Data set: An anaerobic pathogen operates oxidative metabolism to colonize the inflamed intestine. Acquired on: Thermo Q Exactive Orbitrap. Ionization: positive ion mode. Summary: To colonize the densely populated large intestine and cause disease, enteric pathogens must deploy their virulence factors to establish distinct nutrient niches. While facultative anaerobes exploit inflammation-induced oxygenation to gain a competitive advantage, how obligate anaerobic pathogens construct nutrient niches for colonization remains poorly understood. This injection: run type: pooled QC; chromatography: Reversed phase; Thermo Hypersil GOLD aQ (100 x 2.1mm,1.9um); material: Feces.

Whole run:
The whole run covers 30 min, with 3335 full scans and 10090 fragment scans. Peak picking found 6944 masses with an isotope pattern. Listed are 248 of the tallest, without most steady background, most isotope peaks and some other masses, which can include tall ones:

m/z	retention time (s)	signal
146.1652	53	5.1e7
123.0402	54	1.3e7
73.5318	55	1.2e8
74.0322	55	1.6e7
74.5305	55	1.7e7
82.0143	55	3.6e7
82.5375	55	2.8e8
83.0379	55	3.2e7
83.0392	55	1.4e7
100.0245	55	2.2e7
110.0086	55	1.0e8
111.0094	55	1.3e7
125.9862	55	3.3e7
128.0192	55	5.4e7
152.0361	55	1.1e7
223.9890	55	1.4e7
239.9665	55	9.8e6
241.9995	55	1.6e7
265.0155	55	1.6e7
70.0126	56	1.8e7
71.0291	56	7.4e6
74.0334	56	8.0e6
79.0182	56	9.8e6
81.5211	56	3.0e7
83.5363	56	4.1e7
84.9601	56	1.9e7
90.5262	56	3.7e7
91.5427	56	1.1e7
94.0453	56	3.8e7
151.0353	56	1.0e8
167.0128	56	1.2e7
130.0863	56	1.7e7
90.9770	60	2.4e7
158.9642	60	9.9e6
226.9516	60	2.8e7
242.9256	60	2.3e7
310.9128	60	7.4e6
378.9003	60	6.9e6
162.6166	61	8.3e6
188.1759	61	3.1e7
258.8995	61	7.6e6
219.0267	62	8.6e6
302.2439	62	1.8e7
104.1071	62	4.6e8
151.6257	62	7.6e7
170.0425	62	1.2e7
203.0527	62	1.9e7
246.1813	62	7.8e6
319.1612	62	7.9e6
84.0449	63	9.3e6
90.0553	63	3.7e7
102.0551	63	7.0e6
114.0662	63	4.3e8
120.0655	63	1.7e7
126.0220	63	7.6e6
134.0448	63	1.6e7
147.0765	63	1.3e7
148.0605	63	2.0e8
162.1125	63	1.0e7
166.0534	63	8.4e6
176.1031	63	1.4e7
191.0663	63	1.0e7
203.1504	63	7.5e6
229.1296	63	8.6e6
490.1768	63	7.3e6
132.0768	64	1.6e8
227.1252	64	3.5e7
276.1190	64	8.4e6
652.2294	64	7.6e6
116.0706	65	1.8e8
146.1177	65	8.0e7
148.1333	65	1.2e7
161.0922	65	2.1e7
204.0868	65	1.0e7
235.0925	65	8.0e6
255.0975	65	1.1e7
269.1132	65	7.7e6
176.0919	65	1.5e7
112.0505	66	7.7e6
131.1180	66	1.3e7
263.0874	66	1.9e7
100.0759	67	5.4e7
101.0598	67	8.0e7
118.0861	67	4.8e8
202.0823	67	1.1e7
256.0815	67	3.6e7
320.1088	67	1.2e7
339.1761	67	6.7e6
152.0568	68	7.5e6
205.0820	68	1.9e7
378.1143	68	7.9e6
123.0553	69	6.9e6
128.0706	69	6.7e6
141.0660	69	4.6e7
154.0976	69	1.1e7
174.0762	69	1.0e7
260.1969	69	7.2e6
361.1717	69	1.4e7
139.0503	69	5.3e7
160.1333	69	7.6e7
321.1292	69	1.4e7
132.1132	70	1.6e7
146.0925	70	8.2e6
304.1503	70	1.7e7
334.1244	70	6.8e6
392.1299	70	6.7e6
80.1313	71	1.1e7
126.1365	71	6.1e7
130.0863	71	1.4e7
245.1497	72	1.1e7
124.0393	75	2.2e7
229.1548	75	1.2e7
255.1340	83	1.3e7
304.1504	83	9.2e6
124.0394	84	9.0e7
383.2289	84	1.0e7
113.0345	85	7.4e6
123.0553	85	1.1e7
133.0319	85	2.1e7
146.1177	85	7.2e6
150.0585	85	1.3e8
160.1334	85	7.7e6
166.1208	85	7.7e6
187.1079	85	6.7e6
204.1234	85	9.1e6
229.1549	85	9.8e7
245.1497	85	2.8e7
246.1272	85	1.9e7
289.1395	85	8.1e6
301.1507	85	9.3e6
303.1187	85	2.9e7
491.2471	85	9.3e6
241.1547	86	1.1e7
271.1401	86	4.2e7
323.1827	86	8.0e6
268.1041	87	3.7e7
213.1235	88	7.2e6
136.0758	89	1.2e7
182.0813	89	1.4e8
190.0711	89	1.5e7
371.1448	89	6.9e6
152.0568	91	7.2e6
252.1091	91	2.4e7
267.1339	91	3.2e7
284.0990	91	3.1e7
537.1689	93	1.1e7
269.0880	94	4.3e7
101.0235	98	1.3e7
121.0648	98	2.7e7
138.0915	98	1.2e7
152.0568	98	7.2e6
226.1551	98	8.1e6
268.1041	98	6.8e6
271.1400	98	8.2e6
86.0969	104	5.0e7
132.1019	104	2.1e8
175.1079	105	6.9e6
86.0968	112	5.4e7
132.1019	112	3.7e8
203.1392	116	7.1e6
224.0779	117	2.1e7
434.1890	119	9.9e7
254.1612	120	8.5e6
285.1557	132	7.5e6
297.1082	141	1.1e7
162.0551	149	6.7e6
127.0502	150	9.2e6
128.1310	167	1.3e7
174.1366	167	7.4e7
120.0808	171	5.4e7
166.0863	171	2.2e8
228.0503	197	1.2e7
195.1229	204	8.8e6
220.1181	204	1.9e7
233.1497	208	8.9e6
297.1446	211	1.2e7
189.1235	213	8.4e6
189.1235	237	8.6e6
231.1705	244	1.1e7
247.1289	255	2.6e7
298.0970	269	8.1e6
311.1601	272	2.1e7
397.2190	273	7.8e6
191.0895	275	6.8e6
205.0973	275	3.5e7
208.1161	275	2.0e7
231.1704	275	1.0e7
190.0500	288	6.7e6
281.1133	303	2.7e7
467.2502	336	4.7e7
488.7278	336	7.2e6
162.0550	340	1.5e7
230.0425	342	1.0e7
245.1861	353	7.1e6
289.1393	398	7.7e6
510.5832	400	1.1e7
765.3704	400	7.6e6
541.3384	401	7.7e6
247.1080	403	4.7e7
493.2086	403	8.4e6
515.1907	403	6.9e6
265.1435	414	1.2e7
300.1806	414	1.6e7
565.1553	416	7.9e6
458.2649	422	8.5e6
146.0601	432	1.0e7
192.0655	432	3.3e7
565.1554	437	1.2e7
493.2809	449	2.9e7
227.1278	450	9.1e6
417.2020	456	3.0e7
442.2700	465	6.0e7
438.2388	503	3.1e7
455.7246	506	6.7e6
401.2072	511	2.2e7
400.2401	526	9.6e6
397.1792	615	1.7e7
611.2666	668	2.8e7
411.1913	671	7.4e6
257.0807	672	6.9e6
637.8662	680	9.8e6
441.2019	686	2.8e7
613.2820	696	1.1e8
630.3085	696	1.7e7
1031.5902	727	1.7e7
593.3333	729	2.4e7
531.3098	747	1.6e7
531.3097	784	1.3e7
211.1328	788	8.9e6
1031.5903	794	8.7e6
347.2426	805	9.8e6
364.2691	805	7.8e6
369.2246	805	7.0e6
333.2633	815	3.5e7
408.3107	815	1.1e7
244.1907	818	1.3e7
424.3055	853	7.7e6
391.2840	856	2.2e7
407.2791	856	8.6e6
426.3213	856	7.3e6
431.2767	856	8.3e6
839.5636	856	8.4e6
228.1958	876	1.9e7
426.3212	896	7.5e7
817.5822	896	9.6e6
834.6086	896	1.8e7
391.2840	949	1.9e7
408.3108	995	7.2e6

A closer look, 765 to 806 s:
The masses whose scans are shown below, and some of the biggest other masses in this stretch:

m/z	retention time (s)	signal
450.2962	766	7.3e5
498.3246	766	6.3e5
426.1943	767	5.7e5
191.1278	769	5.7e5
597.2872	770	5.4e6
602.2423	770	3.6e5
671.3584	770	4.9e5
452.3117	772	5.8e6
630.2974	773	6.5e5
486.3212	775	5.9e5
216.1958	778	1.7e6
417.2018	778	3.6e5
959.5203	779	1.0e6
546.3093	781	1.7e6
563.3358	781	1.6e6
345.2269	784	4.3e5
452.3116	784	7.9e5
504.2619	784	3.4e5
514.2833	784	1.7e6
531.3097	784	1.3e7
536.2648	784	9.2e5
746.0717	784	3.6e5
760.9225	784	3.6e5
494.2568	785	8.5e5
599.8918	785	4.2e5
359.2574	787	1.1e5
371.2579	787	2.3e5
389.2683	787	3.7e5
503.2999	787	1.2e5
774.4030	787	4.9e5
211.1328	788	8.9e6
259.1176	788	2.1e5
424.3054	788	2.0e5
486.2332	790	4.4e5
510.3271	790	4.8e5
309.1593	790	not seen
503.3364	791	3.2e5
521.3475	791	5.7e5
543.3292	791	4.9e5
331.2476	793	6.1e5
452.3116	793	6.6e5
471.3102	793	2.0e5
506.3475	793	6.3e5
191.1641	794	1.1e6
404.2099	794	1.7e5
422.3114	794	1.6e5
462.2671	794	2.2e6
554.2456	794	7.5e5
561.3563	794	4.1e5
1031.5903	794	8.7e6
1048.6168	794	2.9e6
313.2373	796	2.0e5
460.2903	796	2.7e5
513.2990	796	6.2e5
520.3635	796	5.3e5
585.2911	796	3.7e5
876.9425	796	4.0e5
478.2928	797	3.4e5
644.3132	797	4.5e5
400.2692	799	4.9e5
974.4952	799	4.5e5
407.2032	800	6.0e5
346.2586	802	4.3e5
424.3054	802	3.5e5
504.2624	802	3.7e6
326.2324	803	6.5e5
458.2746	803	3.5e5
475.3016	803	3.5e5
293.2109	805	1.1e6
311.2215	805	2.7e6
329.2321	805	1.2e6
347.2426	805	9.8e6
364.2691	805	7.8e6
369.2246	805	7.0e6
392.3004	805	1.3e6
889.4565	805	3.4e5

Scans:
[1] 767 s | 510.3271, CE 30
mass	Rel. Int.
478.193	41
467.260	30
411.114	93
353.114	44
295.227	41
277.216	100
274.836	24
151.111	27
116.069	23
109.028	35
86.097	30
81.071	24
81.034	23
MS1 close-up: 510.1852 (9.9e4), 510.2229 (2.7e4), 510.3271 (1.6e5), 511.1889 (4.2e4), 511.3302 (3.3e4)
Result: Best ion formula, uncertain: C24H48NO10+. This scan alone may not settle the call.

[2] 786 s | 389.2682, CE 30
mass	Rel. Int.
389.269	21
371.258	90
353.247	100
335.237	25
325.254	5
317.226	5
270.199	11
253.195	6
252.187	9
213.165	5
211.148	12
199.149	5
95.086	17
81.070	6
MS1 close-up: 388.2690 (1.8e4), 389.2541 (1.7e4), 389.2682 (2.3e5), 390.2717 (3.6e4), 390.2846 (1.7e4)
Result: The ion is C24H37O4+. Likely class: Steroids and steroid derivatives.
Annotated peaks: 81.070 C6H9+ | 95.086 C7H11+ | 199.149 C15H19+ | 211.148 C16H19+ | 213.165 C16H21+ | 253.195 C19H25+ | 270.199 C19H26O+• | 317.226 C24H29+ | 325.254 C23H33O+ (loss of CH2O2 + H2O) | 335.237 C24H31O+ (loss of 3 H2O) | 353.247 C24H33O2+ (loss of 2 H2O) | 371.258 C24H35O3+ (loss of H2O) | 389.269 precursor

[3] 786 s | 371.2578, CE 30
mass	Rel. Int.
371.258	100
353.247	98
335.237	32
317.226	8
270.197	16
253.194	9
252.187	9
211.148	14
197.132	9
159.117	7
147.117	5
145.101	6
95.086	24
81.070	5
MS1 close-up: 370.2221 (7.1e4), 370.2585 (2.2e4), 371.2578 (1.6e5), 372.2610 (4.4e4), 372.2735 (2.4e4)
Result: The ion is C24H35O3+.
Annotated peaks: 81.070 C6H9+ | 95.086 C7H11+ | 145.101 C11H13+ | 147.117 C11H15+ | 159.117 C12H15+ | 197.132 C15H17+ | 211.148 C16H19+ | 270.197 C19H26O+• | 317.226 C24H29+ (loss of 3 H2O) | 335.237 C24H31O+ (loss of 2 H2O) | 353.247 C24H33O2+ (loss of H2O) | 371.258 precursor

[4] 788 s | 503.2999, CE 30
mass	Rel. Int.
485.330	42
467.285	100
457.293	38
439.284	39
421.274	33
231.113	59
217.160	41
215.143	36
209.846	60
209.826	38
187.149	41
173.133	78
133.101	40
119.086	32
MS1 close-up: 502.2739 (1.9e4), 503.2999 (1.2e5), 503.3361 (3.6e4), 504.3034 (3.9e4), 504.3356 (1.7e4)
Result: Best ion formula, uncertain: C29H43O7+.

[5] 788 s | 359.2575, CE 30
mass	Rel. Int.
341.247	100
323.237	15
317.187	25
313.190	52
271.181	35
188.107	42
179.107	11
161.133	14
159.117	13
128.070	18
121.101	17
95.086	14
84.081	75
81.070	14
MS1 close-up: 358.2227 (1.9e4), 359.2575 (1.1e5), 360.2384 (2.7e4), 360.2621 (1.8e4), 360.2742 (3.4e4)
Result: Mass differences fit H2O to 341.247, 2 H2O to 323.237. Fragments with one fitting formula: 161.133 C12H17+, 159.117 C12H15+, 128.070 C6H10NO2+, 121.101 C9H13+, 95.086 C7H11+, 84.081 C5H10N+, 81.070 C6H9+. Possible markers: 84.081 (lysine or pipecolate immonium).

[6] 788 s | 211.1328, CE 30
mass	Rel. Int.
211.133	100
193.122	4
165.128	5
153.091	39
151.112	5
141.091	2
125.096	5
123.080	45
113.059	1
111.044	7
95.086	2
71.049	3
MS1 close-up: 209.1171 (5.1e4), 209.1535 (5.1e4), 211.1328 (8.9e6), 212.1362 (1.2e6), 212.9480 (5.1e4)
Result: The ion is C12H19O3+.
Annotated peaks: 71.049 C4H7O+ | 111.044 C6H7O2+ | 123.080 C8H11O+ (loss of C4H8O2) | 125.096 C8H13O+ (loss of C4H6O2) | 151.112 C10H15O+ (loss of C2H4O2) | 153.091 C9H13O2+ (loss of C3H6O) | 165.128 C11H17O+ (loss of CH2O2) | 193.122 C12H17O2+ (loss of H2O) | 211.133 precursor

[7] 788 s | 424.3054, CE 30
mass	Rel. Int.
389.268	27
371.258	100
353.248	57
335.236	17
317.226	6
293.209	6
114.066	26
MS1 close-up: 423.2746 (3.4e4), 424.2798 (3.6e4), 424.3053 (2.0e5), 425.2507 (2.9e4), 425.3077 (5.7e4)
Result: Likely 3-Dehydrocholic acid, CC(CCC(=O)O)C1CCC2C3C(O)CC4CC(=O)CCC4(C)C3CC(O)C12C or a close isomer (C24H38O5, [M+NH4]+).
Candidates for C24H38O5 [M+NH4]+, with the chance of each: 3-Dehydrocholic acid, CC(CCC(=O)O)C1CCC2C3C(O)CC4CC(=O)CCC4(C)C3CC(O)C12C (0.33) | not listed (0.67)
Annotated peaks: 353.248 C24H33O2+ | 371.258 C24H35O3+ (loss of 2 H2O + NH3) | 389.268 C24H37O4+ (loss of H2O + NH3)

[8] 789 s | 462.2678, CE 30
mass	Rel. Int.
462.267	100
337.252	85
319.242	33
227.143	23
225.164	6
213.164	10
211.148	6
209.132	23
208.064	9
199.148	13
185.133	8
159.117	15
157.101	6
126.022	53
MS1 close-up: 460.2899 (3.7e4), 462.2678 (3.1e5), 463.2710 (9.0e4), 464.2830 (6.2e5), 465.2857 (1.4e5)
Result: Best ion formula, uncertain: C26H40NO4S+.
Annotated peaks: 126.022 C2H8NO3S+ | 157.101 C12H13+ | 159.117 C12H15+ | 185.133 C14H17+ | 199.148 C15H19+ | 208.064 C7H14NO4S+ | 209.132 C16H17+ | 211.148 C16H19+ | 213.164 C16H21+ | 225.164 C17H21+ | 227.143 C16H19O+ | 319.242 C24H31+ | 337.252 C24H33O+ | 462.267 precursor

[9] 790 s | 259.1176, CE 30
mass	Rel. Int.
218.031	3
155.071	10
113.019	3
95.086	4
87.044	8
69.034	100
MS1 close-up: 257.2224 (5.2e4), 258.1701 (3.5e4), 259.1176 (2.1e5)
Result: Best ion formula, uncertain: C12H19O6+.
Annotated peaks: 69.034 C4H5O+ | 87.044 C4H7O2+ | 95.086 C7H11+ | 155.071 C8H11O3+

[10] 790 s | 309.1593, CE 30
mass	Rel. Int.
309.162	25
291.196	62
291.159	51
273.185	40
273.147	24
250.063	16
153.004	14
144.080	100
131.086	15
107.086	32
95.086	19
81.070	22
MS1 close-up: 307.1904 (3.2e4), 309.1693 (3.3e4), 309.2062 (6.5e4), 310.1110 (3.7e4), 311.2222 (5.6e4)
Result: Best ion formula, uncertain: C19H21N2O2+.

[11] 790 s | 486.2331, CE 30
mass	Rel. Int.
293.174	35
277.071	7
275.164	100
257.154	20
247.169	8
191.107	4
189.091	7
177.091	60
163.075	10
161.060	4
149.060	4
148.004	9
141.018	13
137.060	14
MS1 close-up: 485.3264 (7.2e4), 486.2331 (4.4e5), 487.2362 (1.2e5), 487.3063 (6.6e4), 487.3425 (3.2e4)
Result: Ion C23H36NO10+, likely [M+NH4]+ of C23H32O10; structure open.
Annotated peaks: 137.060 C8H9O2+ | 141.018 C6H5O4+ | 149.060 C9H9O2+ | 161.060 C10H9O2+ | 163.075 C10H11O2+ | 177.091 C11H13O2+ | 189.091 C12H13O2+ | 247.169 C16H23O2+ | 257.154 C17H21O2+ | 275.164 C17H23O3+ | 293.174 C17H25O4+

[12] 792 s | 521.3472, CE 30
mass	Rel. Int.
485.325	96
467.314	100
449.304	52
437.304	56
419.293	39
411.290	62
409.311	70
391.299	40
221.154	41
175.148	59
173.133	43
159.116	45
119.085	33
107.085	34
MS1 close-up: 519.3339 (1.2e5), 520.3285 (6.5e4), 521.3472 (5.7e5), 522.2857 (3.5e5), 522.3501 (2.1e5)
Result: Ion C30H49O7+, likely [M+H]+ of C30H48O7; structure open.
Annotated peaks: 107.085 C8H11+ | 119.085 C9H11+ | 159.116 C12H15+ | 173.133 C13H17+ | 175.148 C13H19+ | 221.154 C14H21O2+ | 391.299 C28H39O+ | 409.311 C28H41O2+ | 411.290 C27H39O3+ | 437.304 C29H41O3+ | 467.314 C30H43O4+ (loss of 3 H2O) | 485.325 C30H45O5+ (loss of 2 H2O)

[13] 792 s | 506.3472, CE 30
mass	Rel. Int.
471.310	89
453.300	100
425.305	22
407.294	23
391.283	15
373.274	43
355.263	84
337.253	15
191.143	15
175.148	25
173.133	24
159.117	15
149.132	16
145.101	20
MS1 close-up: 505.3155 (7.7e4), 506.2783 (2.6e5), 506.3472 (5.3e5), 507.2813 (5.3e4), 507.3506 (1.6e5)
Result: The ion is C29H48NO6+.
Annotated peaks: 145.101 C11H13+ | 149.132 C11H17+ | 159.117 C12H15+ | 173.133 C13H17+ | 175.148 C13H19+ | 191.143 C13H19O+ | 355.263 C24H35O2+ | 373.274 C24H37O3+ | 407.294 C28H39O2+ | 425.305 C28H41O3+ | 453.300 C29H41O4+ (loss of 2 H2O + NH3) | 471.310 C29H43O5+ (loss of H2O + NH3)

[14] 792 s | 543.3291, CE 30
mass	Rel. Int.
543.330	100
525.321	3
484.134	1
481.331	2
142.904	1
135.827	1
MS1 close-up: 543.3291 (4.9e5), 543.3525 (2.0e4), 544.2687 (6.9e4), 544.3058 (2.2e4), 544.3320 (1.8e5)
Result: Appears at about the same time as scan 12, and together they fit one molecule, C30H48O7, as [M+H]+ there and [M+Na]+ here. The ion is then C30H48NaO7+.
Annotated peaks: 481.331 C29H46NaO4+ (loss of CH2O3) | 525.321 C30H46NaO6+ (loss of H2O) | 543.330 precursor

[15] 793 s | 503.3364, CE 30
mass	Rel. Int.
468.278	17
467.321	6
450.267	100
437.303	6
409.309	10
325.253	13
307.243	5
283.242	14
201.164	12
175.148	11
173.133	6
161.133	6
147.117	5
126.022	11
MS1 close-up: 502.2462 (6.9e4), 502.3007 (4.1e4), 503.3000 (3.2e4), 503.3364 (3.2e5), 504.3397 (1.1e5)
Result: Best ion formula, uncertain: C30H47O6+. Some main peaks are unassigned, so the spectrum may be mixed.

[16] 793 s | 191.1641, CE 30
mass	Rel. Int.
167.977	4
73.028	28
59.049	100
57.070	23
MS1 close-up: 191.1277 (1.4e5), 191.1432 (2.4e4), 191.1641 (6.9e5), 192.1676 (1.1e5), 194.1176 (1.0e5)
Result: Ion C10H23O3+, likely [M+H]+ of C10H22O3; structure open. Likely class: Organooxygen compounds.
Candidates for C10H22O3 [M+H]+, with the chance of each: 1-(1-butoxypropan-2-yloxy)propan-2-ol, CCCCOCC(C)OCC(C)O (0.22) | 2-(2-butoxypropoxy)propan-1-ol, CCCCOC(C)COC(C)CO (0.06) | 3-(3-butoxypropoxy)propan-1-ol, CCCCOCCCOCCCO (in silico) (0.04) | not listed (0.68)
Annotated peaks: 57.070 C4H9+ | 59.049 C3H7O+ | 73.028 C3H5O2+

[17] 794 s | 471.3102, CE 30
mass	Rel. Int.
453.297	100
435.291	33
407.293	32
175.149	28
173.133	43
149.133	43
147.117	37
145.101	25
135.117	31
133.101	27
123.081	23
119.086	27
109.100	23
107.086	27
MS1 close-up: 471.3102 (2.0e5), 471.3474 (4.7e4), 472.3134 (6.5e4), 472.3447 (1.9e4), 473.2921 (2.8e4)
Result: Fragments with one fitting formula: 173.133 C13H17+, 149.133 C11H17+, 147.117 C11H15+, 135.117 C10H15+, 133.101 C10H13+, 123.081 C8H11O+, 119.086 C9H11+, 107.086 C8H11+.

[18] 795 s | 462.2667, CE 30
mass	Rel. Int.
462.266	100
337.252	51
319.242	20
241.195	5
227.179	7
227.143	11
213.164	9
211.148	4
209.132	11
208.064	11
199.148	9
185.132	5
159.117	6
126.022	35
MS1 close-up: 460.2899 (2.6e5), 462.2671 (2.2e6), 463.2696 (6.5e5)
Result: Best ion formula, uncertain: C26H40NO4S+. Possibly formed in the source.
Annotated peaks: 126.022 C2H8NO3S+ | 159.117 C12H15+ | 185.132 C14H17+ | 199.148 C15H19+ | 208.064 C7H14NO4S+ | 209.132 C16H17+ | 211.148 C16H19+ | 213.164 C16H21+ | 227.143 C16H19O+ | 227.179 C17H23+ | 241.195 C18H25+ | 319.242 C24H31+ | 337.252 C24H33O+ | 462.266 precursor

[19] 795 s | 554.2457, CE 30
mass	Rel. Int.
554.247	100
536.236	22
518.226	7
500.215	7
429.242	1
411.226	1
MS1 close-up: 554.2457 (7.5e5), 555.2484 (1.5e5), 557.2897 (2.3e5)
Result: Mass differences fit H2O to 536.236, 2 H2O to 518.226, 3 H2O to 500.215.

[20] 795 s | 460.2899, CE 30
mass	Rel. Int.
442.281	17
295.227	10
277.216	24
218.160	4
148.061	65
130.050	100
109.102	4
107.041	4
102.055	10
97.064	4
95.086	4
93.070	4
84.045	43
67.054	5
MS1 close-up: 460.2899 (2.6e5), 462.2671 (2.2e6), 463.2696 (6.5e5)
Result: Ion C23H42NO8+, likely [M+H]+ of C23H41NO8; structure open. Likely class: Carboxylic acids and derivatives.
Annotated peaks: 67.054 C5H7+ | 84.045 C4H6NO+ | 93.070 C7H9+ | 95.086 C7H11+ | 97.064 C6H9O+ | 102.055 C4H8NO2+ | 109.102 C8H13+ | 130.050 C5H8NO3+ | 148.061 C5H10NO4+ | 277.216 C18H29O2+ | 295.227 C18H31O3+ | 442.281 C23H40NO7+ (loss of H2O)

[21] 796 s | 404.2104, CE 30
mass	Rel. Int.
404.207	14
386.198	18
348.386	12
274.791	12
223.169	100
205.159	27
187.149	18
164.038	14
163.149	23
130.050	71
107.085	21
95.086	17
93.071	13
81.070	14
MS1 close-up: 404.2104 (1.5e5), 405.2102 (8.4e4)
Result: Fragments with one fitting formula: 163.149 C12H19+, 130.050 C5H8NO3+, 107.085 C8H11+, 95.086 C7H11+, 81.070 C6H9+.

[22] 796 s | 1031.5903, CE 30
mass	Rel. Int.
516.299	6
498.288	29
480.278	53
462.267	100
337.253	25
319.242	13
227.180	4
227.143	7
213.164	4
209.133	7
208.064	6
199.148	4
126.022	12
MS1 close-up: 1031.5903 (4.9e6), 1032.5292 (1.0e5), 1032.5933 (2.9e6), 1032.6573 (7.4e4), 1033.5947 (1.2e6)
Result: The ion is C52H91N2O14S2+. Likely class: Steroids and steroid derivatives.
Annotated peaks: 126.022 C2H8NO3S+ | 208.064 C7H14NO4S+ | 227.143 C16H19O+ | 462.267 C26H40NO4S+ | 480.278 C26H42NO5S+ | 498.288 C26H44NO6S+

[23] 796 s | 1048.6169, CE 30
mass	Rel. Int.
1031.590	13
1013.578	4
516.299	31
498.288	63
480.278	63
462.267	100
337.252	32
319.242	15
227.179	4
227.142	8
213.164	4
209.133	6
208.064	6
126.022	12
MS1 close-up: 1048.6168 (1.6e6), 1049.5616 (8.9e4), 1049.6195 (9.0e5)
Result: The ion is C52H94N3O14S2+. This ion alone may not settle the call.
Annotated peaks: 126.022 C2H8NO3S+ | 208.064 C7H14NO4S+ | 227.142 C16H19O+ | 480.278 C26H42NO5S+ | 498.288 C26H44NO6S+ | 516.299 C26H46NO7S+ | 1031.590 C52H91N2O14S2+ (loss of NH3)

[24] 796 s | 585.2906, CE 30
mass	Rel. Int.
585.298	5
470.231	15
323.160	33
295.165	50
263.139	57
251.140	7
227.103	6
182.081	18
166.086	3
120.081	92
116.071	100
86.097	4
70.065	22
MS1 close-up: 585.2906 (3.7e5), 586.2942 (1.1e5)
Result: Ion C30H41N4O8+, likely [M+H]+ of C30H40N4O8; structure open.
Annotated peaks: 70.065 C4H8N+ | 86.097 C5H12N+ | 116.071 C5H10NO2+ | 120.081 C8H10N+ | 182.081 C9H12NO3+ | 227.103 C10H15N2O4+ | 251.140 C13H19N2O3+ | 263.139 C14H19N2O3+ | 295.165 C15H23N2O4+ | 323.160 C16H23N2O5+ | 585.298 precursor

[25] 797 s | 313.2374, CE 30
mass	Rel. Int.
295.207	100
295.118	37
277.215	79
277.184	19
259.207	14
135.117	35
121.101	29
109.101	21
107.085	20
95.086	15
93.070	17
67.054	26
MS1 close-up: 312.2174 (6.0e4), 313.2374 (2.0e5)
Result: Best ion formula, uncertain: C18H33O4+.

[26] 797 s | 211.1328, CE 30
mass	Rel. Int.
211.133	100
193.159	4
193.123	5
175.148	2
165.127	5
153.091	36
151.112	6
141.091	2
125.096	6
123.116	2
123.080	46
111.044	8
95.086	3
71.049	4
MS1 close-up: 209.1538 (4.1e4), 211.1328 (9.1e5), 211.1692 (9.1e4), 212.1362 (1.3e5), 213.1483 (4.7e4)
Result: The ion is C12H19O3+.
Annotated peaks: 71.049 C4H7O+ | 95.086 C7H11+ | 111.044 C6H7O2+ | 123.080 C8H11O+ (loss of C4H8O2) | 123.116 C9H15+ (loss of C3H4O3) | 125.096 C8H13O+ (loss of C4H6O2) | 141.091 C8H13O2+ (loss of C4H6O) | 151.112 C10H15O+ (loss of C2H4O2) | 153.091 C9H13O2+ (loss of C3H6O) | 165.127 C11H17O+ (loss of CH2O2) | 193.123 C12H17O2+ (loss of H2O) | 211.133 precursor

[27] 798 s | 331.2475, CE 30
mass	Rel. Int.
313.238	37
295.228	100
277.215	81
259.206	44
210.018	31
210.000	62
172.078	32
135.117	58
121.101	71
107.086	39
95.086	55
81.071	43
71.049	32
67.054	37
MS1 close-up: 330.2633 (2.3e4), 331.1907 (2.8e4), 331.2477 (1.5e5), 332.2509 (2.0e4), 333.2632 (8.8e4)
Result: Ion C18H35O5+, likely [M+H]+ of C18H34O5; structure open.
Annotated peaks: 67.054 C5H7+ | 71.049 C4H7O+ | 81.071 C6H9+ | 95.086 C7H11+ | 107.086 C8H11+ | 121.101 C9H13+ | 135.117 C10H15+ | 259.206 C18H27O+ | 295.228 C18H31O3+ (loss of 2 H2O) | 313.238 C18H33O4+ (loss of H2O)

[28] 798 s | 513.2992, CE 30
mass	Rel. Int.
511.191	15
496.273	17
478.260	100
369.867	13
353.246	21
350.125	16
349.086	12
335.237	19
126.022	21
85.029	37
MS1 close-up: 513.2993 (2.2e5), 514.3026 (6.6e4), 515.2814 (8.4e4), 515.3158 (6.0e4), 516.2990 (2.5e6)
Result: The ion is C26H45N2O6S+. This ion alone may not settle the call.

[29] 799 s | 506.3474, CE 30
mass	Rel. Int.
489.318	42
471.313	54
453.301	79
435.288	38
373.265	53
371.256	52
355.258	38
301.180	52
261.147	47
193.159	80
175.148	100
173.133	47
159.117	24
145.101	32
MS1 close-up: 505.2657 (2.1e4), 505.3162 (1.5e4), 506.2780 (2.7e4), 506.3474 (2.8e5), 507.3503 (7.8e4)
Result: Ion C29H48NO6+, likely [M+NH4]+ of C29H44O6; structure open.
Annotated peaks: 145.101 C11H13+ | 159.117 C12H15+ | 173.133 C13H17+ | 175.148 C13H19+ | 193.159 C13H21O+ | 301.180 C19H25O3+ | 435.288 C29H39O3+ | 453.301 C29H41O4+ (loss of 2 H2O + NH3)

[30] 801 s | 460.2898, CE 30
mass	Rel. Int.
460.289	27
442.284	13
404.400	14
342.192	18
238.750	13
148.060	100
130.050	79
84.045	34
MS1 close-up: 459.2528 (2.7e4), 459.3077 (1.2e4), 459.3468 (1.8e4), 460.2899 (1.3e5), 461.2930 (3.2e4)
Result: Ion C23H42NO8+, likely [M+H]+ of C23H41NO8; structure open. Likely class: Carboxylic acids and derivatives.
Annotated peaks: 84.045 C4H6NO+ | 130.050 C5H8NO3+ | 148.060 C5H10NO4+ | 342.192 C17H28NO6+ | 460.289 precursor

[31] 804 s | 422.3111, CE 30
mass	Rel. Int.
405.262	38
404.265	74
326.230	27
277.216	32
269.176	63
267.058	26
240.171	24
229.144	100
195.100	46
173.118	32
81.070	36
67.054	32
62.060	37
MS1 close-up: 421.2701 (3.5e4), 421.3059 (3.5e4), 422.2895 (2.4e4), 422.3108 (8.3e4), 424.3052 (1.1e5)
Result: The ion is C21H44NO7+. This scan alone may not settle the call.

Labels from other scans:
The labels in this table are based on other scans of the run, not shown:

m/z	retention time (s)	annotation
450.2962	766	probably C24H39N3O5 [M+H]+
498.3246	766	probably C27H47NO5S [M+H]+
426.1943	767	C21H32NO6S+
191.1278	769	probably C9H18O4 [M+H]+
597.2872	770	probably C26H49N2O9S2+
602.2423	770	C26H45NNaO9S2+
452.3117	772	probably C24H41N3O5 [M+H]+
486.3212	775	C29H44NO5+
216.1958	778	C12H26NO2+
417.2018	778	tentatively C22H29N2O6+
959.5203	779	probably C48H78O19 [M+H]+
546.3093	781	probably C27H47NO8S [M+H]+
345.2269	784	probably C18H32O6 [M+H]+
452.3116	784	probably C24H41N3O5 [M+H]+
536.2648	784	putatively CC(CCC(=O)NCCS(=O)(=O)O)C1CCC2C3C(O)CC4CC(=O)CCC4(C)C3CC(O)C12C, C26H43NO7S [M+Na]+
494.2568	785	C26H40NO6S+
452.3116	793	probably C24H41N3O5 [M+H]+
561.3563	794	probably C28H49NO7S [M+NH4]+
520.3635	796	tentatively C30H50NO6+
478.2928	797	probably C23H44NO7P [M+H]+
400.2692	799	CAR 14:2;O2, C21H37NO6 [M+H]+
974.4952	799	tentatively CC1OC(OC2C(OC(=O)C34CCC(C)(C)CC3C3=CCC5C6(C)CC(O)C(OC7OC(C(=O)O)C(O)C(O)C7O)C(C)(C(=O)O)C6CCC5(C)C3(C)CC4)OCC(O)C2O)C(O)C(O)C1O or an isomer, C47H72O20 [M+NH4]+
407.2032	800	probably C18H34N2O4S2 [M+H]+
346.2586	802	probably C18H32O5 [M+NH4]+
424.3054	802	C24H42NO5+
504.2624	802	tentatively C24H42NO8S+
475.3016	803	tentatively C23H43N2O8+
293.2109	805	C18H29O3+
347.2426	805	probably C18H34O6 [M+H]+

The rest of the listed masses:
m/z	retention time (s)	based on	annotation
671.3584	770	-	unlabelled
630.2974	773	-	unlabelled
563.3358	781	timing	probably [M+NH4]+ of the molecule that gives 546.3093 (C27H47NO8S)
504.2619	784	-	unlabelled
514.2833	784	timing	probably [M+H]+ of the molecule that gives 536.2648 (C26H43NO7S)
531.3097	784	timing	probably [M+NH4]+ of the molecule that gives 536.2648 (C26H43NO7S)
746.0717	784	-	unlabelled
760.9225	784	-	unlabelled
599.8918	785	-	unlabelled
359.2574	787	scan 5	unlabelled
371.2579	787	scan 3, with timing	probably [M+H-2H2O]+ of the molecule that gives 424.3054 (likely 3-Dehydrocholic acid or an isomer)
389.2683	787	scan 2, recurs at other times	C24H37O4+ (perhaps background, or a peak's tail)
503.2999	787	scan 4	tentatively C29H43O7+
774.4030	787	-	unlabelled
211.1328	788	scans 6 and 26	C12H19O3+
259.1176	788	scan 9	tentatively C12H19O6+
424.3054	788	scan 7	likely 3-Dehydrocholic acid or an isomer, C24H38O5 [M+NH4]+
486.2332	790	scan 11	probably C23H32O10 [M+NH4]+
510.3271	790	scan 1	tentatively C24H48NO10+
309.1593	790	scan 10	tentatively C19H21N2O2+ (not in the survey scan, so doubtful)
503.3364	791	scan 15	tentatively C30H47O6+ (the spectrum may be mixed)
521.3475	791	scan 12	probably C30H48O7 [M+H]+
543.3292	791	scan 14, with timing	probably [M+Na]+ of the molecule that gives 521.3475 (C30H48O7)
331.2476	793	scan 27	probably C18H34O5 [M+H]+
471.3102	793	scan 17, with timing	probably [M+H-H2O]+ of the molecule that gives 506.3475 (C29H44O6)
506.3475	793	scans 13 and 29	probably C29H44O6 [M+NH4]+
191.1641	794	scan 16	probably C10H22O3 [M+H]+
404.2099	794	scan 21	unlabelled
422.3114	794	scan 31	probably C21H44NO7+
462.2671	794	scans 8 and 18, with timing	C26H40NO4S+, probably an in-source fragment of the molecule that gives 1031.5903 (C52H91N2O14S2+)
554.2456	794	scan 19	unlabelled
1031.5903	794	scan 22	C52H91N2O14S2+
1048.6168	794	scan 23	probably C52H94N3O14S2+
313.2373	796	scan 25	tentatively C18H33O4+
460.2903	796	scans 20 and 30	probably C23H41NO8 [M+H]+
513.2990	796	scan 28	probably C26H45N2O6S+
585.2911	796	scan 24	probably C30H40N4O8 [M+H]+
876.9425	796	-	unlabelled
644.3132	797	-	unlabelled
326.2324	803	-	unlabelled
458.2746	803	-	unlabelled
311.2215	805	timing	probably [M+H-2H2O]+ of the molecule that gives 347.2426 (C18H34O6)
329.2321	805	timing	probably [M+H-H2O]+ of the molecule that gives 347.2426 (C18H34O6)
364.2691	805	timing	probably [M+NH4]+ of the molecule that gives 347.2426 (C18H34O6)
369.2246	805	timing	probably [M+Na]+ of the molecule that gives 347.2426 (C18H34O6)
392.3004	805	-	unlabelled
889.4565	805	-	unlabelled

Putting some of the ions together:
- At 781 s, 2 masses probably come from one molecule, C27H47NO8S: 546.3093 [M+H]+ and 563.3358 [M+NH4]+.
- At 784 s, 3 masses probably come from one molecule, putatively CC(CCC(=O)NCCS(=O)(=O)O)C1CCC2C3C(O)CC4CC(=O)CCC4(C)C3CC(O)C12C (C26H43NO7S): 536.2648 [M+Na]+, 514.2833 [M+H]+ and 531.3097 [M+NH4]+.
- At 788 s, 2 masses probably come from one molecule, likely 3-Dehydrocholic acid or an isomer (C24H38O5): 424.3054 [M+NH4]+ and 371.2579 [M+H-2H2O]+.
- At 791 s, 2 masses probably come from one molecule, C30H48O7: 521.3475 [M+H]+ and 543.3292 [M+Na]+.
- At 793 s, 2 masses probably come from one molecule, C29H44O6: 506.3475 [M+NH4]+ and 471.3102 [M+H-H2O]+.
- At 805 s, 5 masses probably come from one molecule, C18H34O6: 347.2426 [M+H]+, 369.2246 [M+Na]+, 364.2691 [M+NH4]+, 329.2321 [M+H-H2O]+ and 311.2215 [M+H-2H2O]+.